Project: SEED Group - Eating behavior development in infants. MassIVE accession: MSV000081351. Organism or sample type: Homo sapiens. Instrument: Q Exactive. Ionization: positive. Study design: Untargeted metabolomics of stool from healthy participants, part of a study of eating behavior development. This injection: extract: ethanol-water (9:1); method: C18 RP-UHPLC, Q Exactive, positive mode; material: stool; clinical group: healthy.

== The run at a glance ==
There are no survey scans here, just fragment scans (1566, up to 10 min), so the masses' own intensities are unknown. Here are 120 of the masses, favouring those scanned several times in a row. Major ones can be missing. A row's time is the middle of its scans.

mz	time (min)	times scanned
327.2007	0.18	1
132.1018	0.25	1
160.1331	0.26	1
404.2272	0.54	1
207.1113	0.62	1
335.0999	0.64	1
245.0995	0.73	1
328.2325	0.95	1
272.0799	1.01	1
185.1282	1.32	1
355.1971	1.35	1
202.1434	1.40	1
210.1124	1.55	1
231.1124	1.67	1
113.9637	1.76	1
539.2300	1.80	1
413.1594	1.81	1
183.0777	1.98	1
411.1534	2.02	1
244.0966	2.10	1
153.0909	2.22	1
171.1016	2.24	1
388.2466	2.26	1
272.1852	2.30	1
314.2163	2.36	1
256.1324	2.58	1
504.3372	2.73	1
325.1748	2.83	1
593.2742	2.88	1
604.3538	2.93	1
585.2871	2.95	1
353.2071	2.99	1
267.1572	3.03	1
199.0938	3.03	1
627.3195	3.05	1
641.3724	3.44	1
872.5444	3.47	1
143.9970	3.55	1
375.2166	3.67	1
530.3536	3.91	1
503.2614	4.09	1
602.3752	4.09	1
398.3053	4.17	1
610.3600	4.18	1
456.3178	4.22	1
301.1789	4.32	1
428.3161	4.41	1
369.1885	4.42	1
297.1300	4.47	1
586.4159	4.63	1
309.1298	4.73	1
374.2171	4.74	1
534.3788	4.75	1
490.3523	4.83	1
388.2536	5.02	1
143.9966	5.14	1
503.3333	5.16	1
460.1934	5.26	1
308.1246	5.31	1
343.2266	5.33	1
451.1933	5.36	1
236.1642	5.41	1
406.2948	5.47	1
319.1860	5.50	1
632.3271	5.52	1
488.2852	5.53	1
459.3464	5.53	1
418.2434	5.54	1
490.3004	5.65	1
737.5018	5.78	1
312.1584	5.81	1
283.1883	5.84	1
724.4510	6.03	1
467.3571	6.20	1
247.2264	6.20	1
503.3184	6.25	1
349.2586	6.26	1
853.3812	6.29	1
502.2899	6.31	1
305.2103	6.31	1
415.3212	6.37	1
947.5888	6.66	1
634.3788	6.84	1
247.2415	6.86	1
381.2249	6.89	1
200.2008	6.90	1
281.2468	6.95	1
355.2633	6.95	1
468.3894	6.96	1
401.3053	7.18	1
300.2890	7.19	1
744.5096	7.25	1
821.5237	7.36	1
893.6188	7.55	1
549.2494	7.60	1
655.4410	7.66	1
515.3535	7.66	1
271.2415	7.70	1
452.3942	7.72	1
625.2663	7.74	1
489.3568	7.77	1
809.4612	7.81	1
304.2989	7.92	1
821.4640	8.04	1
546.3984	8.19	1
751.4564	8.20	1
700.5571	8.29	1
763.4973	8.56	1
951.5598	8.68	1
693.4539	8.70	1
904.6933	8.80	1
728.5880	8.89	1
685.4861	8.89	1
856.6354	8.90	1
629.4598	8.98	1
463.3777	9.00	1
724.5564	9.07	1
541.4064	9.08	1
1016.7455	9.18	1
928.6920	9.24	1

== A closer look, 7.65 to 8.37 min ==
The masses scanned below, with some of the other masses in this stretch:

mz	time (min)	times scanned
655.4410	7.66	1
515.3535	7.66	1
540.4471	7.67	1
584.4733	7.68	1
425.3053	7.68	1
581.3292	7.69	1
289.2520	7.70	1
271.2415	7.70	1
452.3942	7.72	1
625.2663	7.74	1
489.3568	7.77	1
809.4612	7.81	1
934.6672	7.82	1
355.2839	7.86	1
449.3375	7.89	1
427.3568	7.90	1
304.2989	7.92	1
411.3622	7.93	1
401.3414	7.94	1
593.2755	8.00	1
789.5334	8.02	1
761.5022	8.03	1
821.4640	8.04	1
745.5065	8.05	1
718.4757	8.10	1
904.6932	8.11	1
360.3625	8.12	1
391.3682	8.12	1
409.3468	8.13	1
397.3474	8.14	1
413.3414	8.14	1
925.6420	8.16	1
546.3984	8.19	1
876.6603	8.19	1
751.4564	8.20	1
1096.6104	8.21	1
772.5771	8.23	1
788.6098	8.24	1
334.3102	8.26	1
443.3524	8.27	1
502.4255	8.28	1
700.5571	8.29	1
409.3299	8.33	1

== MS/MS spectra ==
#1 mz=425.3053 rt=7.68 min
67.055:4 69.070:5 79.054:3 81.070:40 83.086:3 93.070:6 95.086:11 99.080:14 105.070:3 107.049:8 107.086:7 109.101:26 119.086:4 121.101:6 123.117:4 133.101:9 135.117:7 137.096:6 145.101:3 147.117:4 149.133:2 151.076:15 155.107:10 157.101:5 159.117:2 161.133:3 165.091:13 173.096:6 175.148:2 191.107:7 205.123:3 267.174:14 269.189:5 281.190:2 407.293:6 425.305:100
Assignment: Composition C28H41O3+; not identified further. Confidence 1.00. Class: Steroids and steroid derivatives.
Assigned peaks: m/z 425.305 C28H41O3+ precursor; m/z 407.293 C28H39O2+ (loss of H2O); m/z 281.190 C20H25O+; m/z 269.189 C19H25O+; m/z 267.174 C19H23O+; m/z 205.123 C13H17O2+; m/z 191.107 C12H15O2+; m/z 175.148 C13H19+; m/z 173.096 C12H13O+; m/z 165.091 C10H13O2+; m/z 161.133 C12H17+; m/z 159.117 C12H15+; m/z 157.101 C12H13+; m/z 155.107 C9H15O2+; m/z 151.076 C9H11O2+; m/z 149.133 C11H17+; m/z 147.117 C11H15+; m/z 145.101 C11H13+; m/z 137.096 C9H13O+; m/z 135.117 C10H15+; m/z 123.117 C9H15+; m/z 119.086 C9H11+; m/z 109.101 C8H13+; m/z 107.086 C8H11+; m/z 107.049 C7H7O+; m/z 105.070 C8H9+; m/z 99.080 C6H11O+; m/z 95.086 C7H11+; m/z 93.070 C7H9+; m/z 83.086 C6H11+; m/z 81.070 C6H9+; m/z 79.054 C6H7+; m/z 69.070 C5H9+; m/z 67.055 C5H7+

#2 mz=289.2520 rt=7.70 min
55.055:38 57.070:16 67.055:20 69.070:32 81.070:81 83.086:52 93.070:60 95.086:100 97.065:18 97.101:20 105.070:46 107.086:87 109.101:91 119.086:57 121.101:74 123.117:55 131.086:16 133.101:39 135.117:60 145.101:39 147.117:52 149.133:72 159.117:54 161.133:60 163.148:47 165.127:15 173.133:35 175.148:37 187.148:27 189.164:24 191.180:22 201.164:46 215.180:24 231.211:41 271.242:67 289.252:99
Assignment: Composition C20H33O+; not identified further. Confidence 1.00.
Assigned peaks: m/z 289.252 C20H33O+ precursor; m/z 271.242 C20H31+ (loss of H2O); m/z 231.211 C17H27+ (loss of C3H6O); m/z 215.180 C16H23+ (loss of C4H10O); m/z 201.164 C15H21+ (loss of C5H12O); m/z 191.180 C14H23+ (loss of C6H10O); m/z 189.164 C14H21+; m/z 187.148 C14H19+; m/z 175.148 C13H19+; m/z 173.133 C13H17+; m/z 165.127 C11H17O+; m/z 163.148 C12H19+; m/z 161.133 C12H17+; m/z 159.117 C12H15+; m/z 149.133 C11H17+; m/z 147.117 C11H15+; m/z 145.101 C11H13+; m/z 135.117 C10H15+; m/z 131.086 C10H11+; m/z 123.117 C9H15+; m/z 119.086 C9H11+; m/z 109.101 C8H13+; m/z 107.086 C8H11+; m/z 105.070 C8H9+; m/z 97.101 C7H13+; m/z 97.065 C6H9O+; m/z 95.086 C7H11+; m/z 93.070 C7H9+; m/z 83.086 C6H11+; m/z 81.070 C6H9+; m/z 69.070 C5H9+; m/z 67.055 C5H7+; m/z 57.070 C4H9+; m/z 55.055 C4H7+

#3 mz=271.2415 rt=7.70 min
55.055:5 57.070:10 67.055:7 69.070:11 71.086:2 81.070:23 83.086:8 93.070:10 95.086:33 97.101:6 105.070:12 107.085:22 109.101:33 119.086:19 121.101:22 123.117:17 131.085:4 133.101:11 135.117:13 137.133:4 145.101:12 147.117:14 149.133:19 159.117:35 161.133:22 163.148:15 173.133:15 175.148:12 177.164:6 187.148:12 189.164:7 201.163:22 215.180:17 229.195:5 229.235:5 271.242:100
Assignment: Composition C20H31+; not identified further. Confidence 1.00.
Assigned peaks: m/z 271.242 C20H31+ precursor; m/z 229.195 C17H25+ (loss of C3H6); m/z 215.180 C16H23+ (loss of C4H8); m/z 201.163 C15H21+ (loss of C5H10); m/z 189.164 C14H21+ (loss of C6H10); m/z 187.148 C14H19+ (loss of C6H12); m/z 177.164 C13H21+ (loss of C7H10); m/z 175.148 C13H19+ (loss of C7H12); m/z 173.133 C13H17+ (loss of C7H14); m/z 163.148 C12H19+; m/z 161.133 C12H17+; m/z 159.117 C12H15+; m/z 149.133 C11H17+; m/z 147.117 C11H15+; m/z 145.101 C11H13+; m/z 137.133 C10H17+; m/z 135.117 C10H15+; m/z 131.085 C10H11+; m/z 123.117 C9H15+; m/z 119.086 C9H11+; m/z 109.101 C8H13+; m/z 107.085 C8H11+; m/z 105.070 C8H9+; m/z 97.101 C7H13+; m/z 95.086 C7H11+; m/z 93.070 C7H9+; m/z 83.086 C6H11+; m/z 81.070 C6H9+; m/z 71.086 C5H11+; m/z 69.070 C5H9+; m/z 67.055 C5H7+; m/z 57.070 C4H9+; m/z 55.055 C4H7+

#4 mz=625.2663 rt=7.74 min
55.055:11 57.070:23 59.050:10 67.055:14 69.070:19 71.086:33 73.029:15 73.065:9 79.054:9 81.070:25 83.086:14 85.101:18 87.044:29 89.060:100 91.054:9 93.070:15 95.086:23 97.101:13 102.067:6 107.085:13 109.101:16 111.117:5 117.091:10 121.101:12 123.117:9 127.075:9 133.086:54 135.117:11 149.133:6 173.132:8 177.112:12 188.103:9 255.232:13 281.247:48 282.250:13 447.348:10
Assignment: Formula candidates: C27H45O16+, score 0.26; C34H41O11+, score 0.19; C22H45N2O18+, score 0.15. Low-mass fragments fit 173.132 C13H17+, 149.133 C11H17+, 135.117 C10H15+, 123.117 C9H15+, 111.117 C8H15+, 109.101 C8H13+, 107.085 C8H11+, 97.101 C7H13+, 95.086 C7H11+, 93.070 C7H9+, 91.054 C7H7+, 89.060 C4H9O2+, 87.044 C4H7O2+, 85.101 C6H13+, 83.086 C6H11+, 81.070 C6H9+, 79.054 C6H7+, 73.065 C4H9O+, 73.029 C3H5O2+, 71.086 C5H11+, 69.070 C5H9+, 67.055 C5H7+, 59.050 C3H7O+, 57.070 C4H9+, 55.055 C4H7+. Possible markers: 89.060 (polyethylene glycol unit).

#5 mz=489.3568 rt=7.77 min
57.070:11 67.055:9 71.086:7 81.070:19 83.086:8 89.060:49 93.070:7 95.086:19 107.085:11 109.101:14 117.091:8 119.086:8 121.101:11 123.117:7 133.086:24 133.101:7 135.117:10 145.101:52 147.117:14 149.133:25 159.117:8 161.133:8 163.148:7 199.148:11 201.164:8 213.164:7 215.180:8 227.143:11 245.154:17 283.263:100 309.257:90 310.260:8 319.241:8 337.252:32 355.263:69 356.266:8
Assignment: Ion formula probably C30H49O5+. This spectrum alone may not be enough to confirm it. Confidence 0.58.
Assigned peaks: m/z 355.263 C24H35O2+; m/z 309.257 C23H33+; m/z 283.263 C18H35O2+; m/z 245.154 C16H21O2+; m/z 227.143 C16H19O+; m/z 215.180 C16H23+; m/z 213.164 C16H21+; m/z 201.164 C15H21+; m/z 199.148 C15H19+; m/z 163.148 C12H19+; m/z 161.133 C12H17+; m/z 159.117 C12H15+; m/z 149.133 C11H17+; m/z 147.117 C11H15+; m/z 145.101 C11H13+; m/z 135.117 C10H15+; m/z 123.117 C9H15+; m/z 119.086 C9H11+; m/z 117.091 C6H13O2+; m/z 109.101 C8H13+; m/z 107.085 C8H11+; m/z 95.086 C7H11+; m/z 93.070 C7H9+; m/z 83.086 C6H11+; m/z 81.070 C6H9+; m/z 71.086 C5H11+; m/z 67.055 C5H7+; m/z 57.070 C4H9+

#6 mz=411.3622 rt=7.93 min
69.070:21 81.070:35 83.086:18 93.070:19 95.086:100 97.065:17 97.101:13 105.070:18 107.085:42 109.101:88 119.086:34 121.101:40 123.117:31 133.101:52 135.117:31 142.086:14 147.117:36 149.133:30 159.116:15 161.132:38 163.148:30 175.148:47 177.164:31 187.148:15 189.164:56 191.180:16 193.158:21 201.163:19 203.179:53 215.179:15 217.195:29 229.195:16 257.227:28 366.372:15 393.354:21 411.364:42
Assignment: Composition C29H47O+; not identified further. Confidence 1.00. Class: Prenol lipids.
Assigned peaks: m/z 411.364 C29H47O+ precursor; m/z 257.227 C19H29+; m/z 229.195 C17H25+; m/z 217.195 C16H25+; m/z 215.179 C16H23+; m/z 203.179 C15H23+; m/z 201.163 C15H21+; m/z 193.158 C13H21O+; m/z 191.180 C14H23+; m/z 189.164 C14H21+; m/z 187.148 C14H19+; m/z 177.164 C13H21+; m/z 175.148 C13H19+; m/z 163.148 C12H19+; m/z 161.132 C12H17+; m/z 159.116 C12H15+; m/z 149.133 C11H17+; m/z 147.117 C11H15+; m/z 135.117 C10H15+; m/z 123.117 C9H15+; m/z 119.086 C9H11+; m/z 109.101 C8H13+; m/z 107.085 C8H11+; m/z 105.070 C8H9+; m/z 97.101 C7H13+; m/z 97.065 C6H9O+; m/z 95.086 C7H11+; m/z 93.070 C7H9+; m/z 83.086 C6H11+; m/z 81.070 C6H9+; m/z 69.070 C5H9+

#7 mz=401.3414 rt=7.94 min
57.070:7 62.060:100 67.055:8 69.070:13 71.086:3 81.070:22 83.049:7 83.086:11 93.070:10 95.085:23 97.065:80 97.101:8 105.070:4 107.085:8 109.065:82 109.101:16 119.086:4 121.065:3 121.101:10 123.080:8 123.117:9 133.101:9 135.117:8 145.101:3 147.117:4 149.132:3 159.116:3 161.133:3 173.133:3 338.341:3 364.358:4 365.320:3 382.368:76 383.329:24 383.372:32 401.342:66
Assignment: C27H45O2+; most likely C27H44O2 as [M+H]+. No structure assigned. Confidence 0.96. Class: Steroids and steroid derivatives.
Structure candidates for C27H44O2 [M+H]+, most likely first: 3-oxocholest-4-en-26-ol, CC(CO)CCCC(C)C1CCC2C3CCC4=CC(=O)CCC4(C)C3CCC12C 0.05; CC(C)CC(O)CC(C)C1CCC2C3CCC4=CC(=O)CCC4(C)C3CCC12C 0.04; CC(C)CCCC(C)C1(O)CCC2C3CCC4=CC(=O)CCC4(C)C3CCC21C 0.03; none of these 0.88
Assigned peaks: m/z 401.342 C27H45O2+ precursor; m/z 383.329 C27H43O+ (loss of H2O); m/z 135.117 C10H15+; m/z 123.117 C9H15+; m/z 123.080 C8H11O+; m/z 109.101 C8H13+; m/z 109.065 C7H9O+; m/z 107.085 C8H11+; m/z 97.101 C7H13+; m/z 97.065 C6H9O+; m/z 95.085 C7H11+; m/z 93.070 C7H9+; m/z 83.086 C6H11+; m/z 83.049 C5H7O+; m/z 81.070 C6H9+; m/z 69.070 C5H9+; m/z 67.055 C5H7+; m/z 57.070 C4H9+

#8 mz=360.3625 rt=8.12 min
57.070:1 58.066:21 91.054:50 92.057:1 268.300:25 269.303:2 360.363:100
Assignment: Composition C25H46N+; not identified further. Confidence 1.00.
Assigned peaks: m/z 360.363 C25H46N+ precursor; m/z 268.300 C18H38N+ (loss of C7H8); m/z 91.054 C7H7+; m/z 58.066 C3H8N+

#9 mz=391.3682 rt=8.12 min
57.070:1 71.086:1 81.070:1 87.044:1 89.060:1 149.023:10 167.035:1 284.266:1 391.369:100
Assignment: Ion formula probably C25H47N2O+. A better scan would help confirm this.

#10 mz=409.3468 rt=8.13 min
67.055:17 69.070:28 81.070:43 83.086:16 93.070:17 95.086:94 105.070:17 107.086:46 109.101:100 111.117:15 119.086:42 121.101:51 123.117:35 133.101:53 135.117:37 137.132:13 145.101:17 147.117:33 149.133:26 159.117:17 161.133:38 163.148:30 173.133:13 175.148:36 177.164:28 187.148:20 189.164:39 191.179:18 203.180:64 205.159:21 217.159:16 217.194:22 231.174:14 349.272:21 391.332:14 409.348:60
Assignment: Ion formula probably C29H45O+. Possibly formed in the source. Confidence 0.80.
Assigned peaks: m/z 409.348 C29H45O+ precursor; m/z 231.174 C16H23O+; m/z 217.194 C16H25+; m/z 217.159 C15H21O+; m/z 205.159 C14H21O+; m/z 203.180 C15H23+; m/z 191.179 C14H23+; m/z 189.164 C14H21+; m/z 187.148 C14H19+; m/z 177.164 C13H21+; m/z 175.148 C13H19+; m/z 173.133 C13H17+; m/z 163.148 C12H19+; m/z 161.133 C12H17+; m/z 159.117 C12H15+; m/z 149.133 C11H17+; m/z 147.117 C11H15+; m/z 145.101 C11H13+; m/z 137.132 C10H17+; m/z 135.117 C10H15+; m/z 123.117 C9H15+; m/z 119.086 C9H11+; m/z 111.117 C8H15+; m/z 109.101 C8H13+; m/z 107.086 C8H11+; m/z 105.070 C8H9+; m/z 95.086 C7H11+; m/z 93.070 C7H9+; m/z 83.086 C6H11+; m/z 81.070 C6H9+; m/z 69.070 C5H9+; m/z 67.055 C5H7+

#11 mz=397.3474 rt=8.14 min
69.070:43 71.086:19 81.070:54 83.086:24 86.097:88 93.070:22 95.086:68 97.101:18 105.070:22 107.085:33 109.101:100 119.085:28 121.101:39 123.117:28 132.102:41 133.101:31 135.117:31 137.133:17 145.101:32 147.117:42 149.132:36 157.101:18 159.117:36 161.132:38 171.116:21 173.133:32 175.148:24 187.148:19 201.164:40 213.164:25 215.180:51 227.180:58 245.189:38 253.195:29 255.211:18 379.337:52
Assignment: Losses from the precursor: H2O to 379.337. Low-mass fragments fit 173.133 C13H17+, 171.116 C13H15+, 161.132 C12H17+, 159.117 C12H15+, 157.101 C12H13+, 149.132 C11H17+, 147.117 C11H15+, 145.101 C11H13+, 137.133 C10H17+, 135.117 C10H15+, 123.117 C9H15+, 119.085 C9H11+, 109.101 C8H13+, 107.085 C8H11+, 105.070 C8H9+, 97.101 C7H13+, 95.086 C7H11+, 93.070 C7H9+, 86.097 C5H12N+, 83.086 C6H11+, 81.070 C6H9+, 71.086 C5H11+, 69.070 C5H9+. Possible markers: 86.097 (leucine or isoleucine immonium).

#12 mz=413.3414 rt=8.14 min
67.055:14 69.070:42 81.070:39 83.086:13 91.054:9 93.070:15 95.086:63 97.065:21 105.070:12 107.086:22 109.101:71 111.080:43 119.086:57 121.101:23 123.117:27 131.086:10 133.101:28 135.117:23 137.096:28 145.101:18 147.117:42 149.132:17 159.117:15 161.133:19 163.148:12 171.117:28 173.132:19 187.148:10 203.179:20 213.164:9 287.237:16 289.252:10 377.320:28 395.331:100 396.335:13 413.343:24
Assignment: C28H45O2+; most likely C28H44O2 as [M+H]+. No structure assigned. Confidence 0.87.
Assigned peaks: m/z 413.343 C28H45O2+ precursor; m/z 395.331 C28H43O+ (loss of H2O); m/z 377.320 C28H41+ (loss of 2 H2O); m/z 289.252 C20H33O+; m/z 287.237 C20H31O+; m/z 213.164 C16H21+; m/z 203.179 C15H23+; m/z 187.148 C14H19+; m/z 173.132 C13H17+; m/z 171.117 C13H15+; m/z 163.148 C12H19+; m/z 161.133 C12H17+; m/z 159.117 C12H15+; m/z 149.132 C11H17+; m/z 147.117 C11H15+; m/z 145.101 C11H13+; m/z 137.096 C9H13O+; m/z 135.117 C10H15+; m/z 131.086 C10H11+; m/z 123.117 C9H15+; m/z 119.086 C9H11+; m/z 111.080 C7H11O+; m/z 109.101 C8H13+; m/z 107.086 C8H11+; m/z 105.070 C8H9+; m/z 97.065 C6H9O+; m/z 95.086 C7H11+; m/z 93.070 C7H9+; m/z 91.054 C7H7+; m/z 83.086 C6H11+; m/z 81.070 C6H9+; m/z 69.070 C5H9+; m/z 67.055 C5H7+

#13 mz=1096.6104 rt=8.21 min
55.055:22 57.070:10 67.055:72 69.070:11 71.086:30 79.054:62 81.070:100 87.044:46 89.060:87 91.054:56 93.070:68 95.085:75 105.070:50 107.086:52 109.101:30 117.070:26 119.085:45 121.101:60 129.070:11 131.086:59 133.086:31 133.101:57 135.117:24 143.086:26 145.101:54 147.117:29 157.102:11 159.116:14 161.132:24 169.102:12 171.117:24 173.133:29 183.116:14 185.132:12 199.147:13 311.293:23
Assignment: Low-mass fragments fit 173.133 C13H17+, 171.117 C13H15+, 169.102 C13H13+, 161.132 C12H17+, 159.116 C12H15+, 157.102 C12H13+, 147.117 C11H15+, 145.101 C11H13+, 143.086 C11H11+, 135.117 C10H15+, 131.086 C10H11+, 129.070 C10H9+, 119.085 C9H11+, 117.070 C9H9+, 109.101 C8H13+, 107.086 C8H11+, 105.070 C8H9+, 95.085 C7H11+, 93.070 C7H9+, 91.054 C7H7+, 89.060 C4H9O2+, 87.044 C4H7O2+, 81.070 C6H9+, 79.054 C6H7+, 71.086 C5H11+, 69.070 C5H9+, 67.055 C5H7+, 57.070 C4H9+, 55.055 C4H7+. Possible markers: 91.054 (benzyl or tropylium), 89.060 (polyethylene glycol unit).

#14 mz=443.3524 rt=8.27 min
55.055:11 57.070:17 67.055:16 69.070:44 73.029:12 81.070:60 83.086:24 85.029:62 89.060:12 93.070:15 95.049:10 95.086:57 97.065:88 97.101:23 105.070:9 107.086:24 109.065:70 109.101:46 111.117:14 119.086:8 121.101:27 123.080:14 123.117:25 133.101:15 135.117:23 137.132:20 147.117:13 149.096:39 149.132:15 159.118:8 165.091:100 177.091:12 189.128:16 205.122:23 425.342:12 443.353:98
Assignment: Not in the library, but it fragments like 11-oxo-alpha-amyrin (CC1CCC2(C)CCC3(C)C(=CC(=O)C4C5(C)CCC(O)C(C)(C)C5CCC43C)C2C1C) offset by +1.9793 = +O -CH2. So [M+H]+ of C29H46O3. The scaffold is a hypothesis.
Assigned peaks: m/z 443.353 C29H47O3+ precursor; m/z 189.128 C13H17O+; m/z 165.091 C10H13O2+; m/z 159.118 C12H15+; m/z 149.132 C11H17+; m/z 149.096 C10H13O+; m/z 147.117 C11H15+; m/z 137.132 C10H17+; m/z 135.117 C10H15+; m/z 123.117 C9H15+; m/z 123.080 C8H11O+; m/z 119.086 C9H11+; m/z 109.101 C8H13+; m/z 109.065 C7H9O+; m/z 107.086 C8H11+; m/z 105.070 C8H9+; m/z 97.065 C6H9O+; m/z 95.086 C7H11+; m/z 95.049 C6H7O+; m/z 93.070 C7H9+; m/z 85.029 C4H5O2+; m/z 83.086 C6H11+; m/z 81.070 C6H9+; m/z 69.070 C5H9+; m/z 67.055 C5H7+; m/z 57.070 C4H9+; m/z 55.055 C4H7+

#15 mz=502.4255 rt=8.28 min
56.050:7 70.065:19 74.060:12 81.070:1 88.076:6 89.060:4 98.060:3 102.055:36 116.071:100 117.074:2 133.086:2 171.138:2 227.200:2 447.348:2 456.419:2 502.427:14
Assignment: Ion formula probably C32H56NO3+. Confidence 0.79.
Assigned peaks: m/z 502.427 C32H56NO3+ precursor; m/z 116.071 C5H10NO2+; m/z 102.055 C4H8NO2+; m/z 88.076 C4H10NO+; m/z 74.060 C3H8NO+; m/z 70.065 C4H8N+; m/z 56.050 C3H6N+

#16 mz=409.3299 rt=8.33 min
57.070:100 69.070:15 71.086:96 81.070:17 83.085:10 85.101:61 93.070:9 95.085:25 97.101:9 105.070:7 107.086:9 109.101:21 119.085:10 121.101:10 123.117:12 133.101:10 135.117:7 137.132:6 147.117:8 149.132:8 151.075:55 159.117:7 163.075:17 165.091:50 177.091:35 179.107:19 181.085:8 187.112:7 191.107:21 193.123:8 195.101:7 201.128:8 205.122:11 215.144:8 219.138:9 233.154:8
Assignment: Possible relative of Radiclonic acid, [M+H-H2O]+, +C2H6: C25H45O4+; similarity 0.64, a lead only. Formula candidates: C25H45O4+, score 0.89. Assuming C25H45O4+: fragment formulas: 219.138 C14H19O2+, 215.144 C15H19O+, 205.122 C13H17O2+, 201.128 C14H17O+, 195.101 C11H15O3+, 193.123 C12H17O2+, 191.107 C12H15O2+, 187.112 C13H15O+, 181.085 C10H13O3+, 179.107 C11H15O2+, 177.091 C11H13O2+, 165.091 C10H13O2+, 163.075 C10H11O2+, 159.117 C12H15+, 151.075 C9H11O2+, 149.132 C11H17+, 147.117 C11H15+, 137.132 C10H17+, 135.117 C10H15+, 123.117 C9H15+, 119.085 C9H11+, 109.101 C8H13+, 107.086 C8H11+, 105.070 C8H9+, 97.101 C7H13+, 95.085 C7H11+, 93.070 C7H9+, 85.101 C6H13+, 83.085 C6H11+, 81.070 C6H9+, 71.086 C5H11+, 69.070 C5H9+, 57.070 C4H9+.

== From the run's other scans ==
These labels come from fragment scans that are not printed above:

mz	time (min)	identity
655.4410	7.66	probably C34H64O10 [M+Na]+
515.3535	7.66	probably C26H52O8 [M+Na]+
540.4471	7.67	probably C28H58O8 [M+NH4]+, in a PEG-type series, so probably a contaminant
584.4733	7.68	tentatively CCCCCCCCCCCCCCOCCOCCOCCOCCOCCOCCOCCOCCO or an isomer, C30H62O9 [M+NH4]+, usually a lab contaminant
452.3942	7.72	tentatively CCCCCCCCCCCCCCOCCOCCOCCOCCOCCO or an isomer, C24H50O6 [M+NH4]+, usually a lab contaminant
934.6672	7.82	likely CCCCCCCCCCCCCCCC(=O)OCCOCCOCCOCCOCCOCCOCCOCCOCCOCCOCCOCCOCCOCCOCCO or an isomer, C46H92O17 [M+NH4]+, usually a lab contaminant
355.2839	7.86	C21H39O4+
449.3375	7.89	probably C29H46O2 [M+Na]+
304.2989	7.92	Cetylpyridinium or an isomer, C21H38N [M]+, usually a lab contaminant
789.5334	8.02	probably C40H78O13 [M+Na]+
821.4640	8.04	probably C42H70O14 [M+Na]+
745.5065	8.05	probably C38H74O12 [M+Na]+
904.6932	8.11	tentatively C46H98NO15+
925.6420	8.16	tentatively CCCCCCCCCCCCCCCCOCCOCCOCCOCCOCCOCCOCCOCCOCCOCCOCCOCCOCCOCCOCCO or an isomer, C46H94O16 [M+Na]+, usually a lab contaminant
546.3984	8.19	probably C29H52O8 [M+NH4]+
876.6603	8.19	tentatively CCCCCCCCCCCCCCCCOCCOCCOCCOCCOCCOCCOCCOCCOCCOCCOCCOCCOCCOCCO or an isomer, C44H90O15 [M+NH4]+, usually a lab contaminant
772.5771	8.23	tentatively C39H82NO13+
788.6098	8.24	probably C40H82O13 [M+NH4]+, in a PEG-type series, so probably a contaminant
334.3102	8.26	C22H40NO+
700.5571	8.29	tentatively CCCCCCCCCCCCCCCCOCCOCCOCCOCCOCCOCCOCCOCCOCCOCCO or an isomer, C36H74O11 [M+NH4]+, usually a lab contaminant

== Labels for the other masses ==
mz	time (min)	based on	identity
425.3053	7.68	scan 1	C28H41O3+
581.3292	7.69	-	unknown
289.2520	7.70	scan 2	C20H33O+
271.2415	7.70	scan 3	C20H31+
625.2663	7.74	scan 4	unknown
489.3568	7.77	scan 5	tentatively C30H49O5+
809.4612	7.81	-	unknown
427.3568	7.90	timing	probably [M+H]+ of the molecule that gives 449.3375 (C29H46O2)
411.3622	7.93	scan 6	C29H47O+
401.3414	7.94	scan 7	probably C27H44O2 [M+H]+
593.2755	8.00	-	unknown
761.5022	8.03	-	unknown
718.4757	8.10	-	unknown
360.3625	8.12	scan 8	C25H46N+
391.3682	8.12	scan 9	tentatively C25H47N2O+
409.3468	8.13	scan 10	tentatively C29H45O+
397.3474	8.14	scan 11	unknown
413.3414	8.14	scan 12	probably C28H44O2 [M+H]+
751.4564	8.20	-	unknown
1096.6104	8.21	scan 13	unknown
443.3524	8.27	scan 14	probably C29H46O3 [M+H]+
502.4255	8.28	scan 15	tentatively C32H56NO3+
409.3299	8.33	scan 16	unknown

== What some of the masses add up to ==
- At 7.89 min, 2 masses probably come from one molecule, C29H46O2: 449.3375 [M+Na]+ and 427.3568 [M+H]+.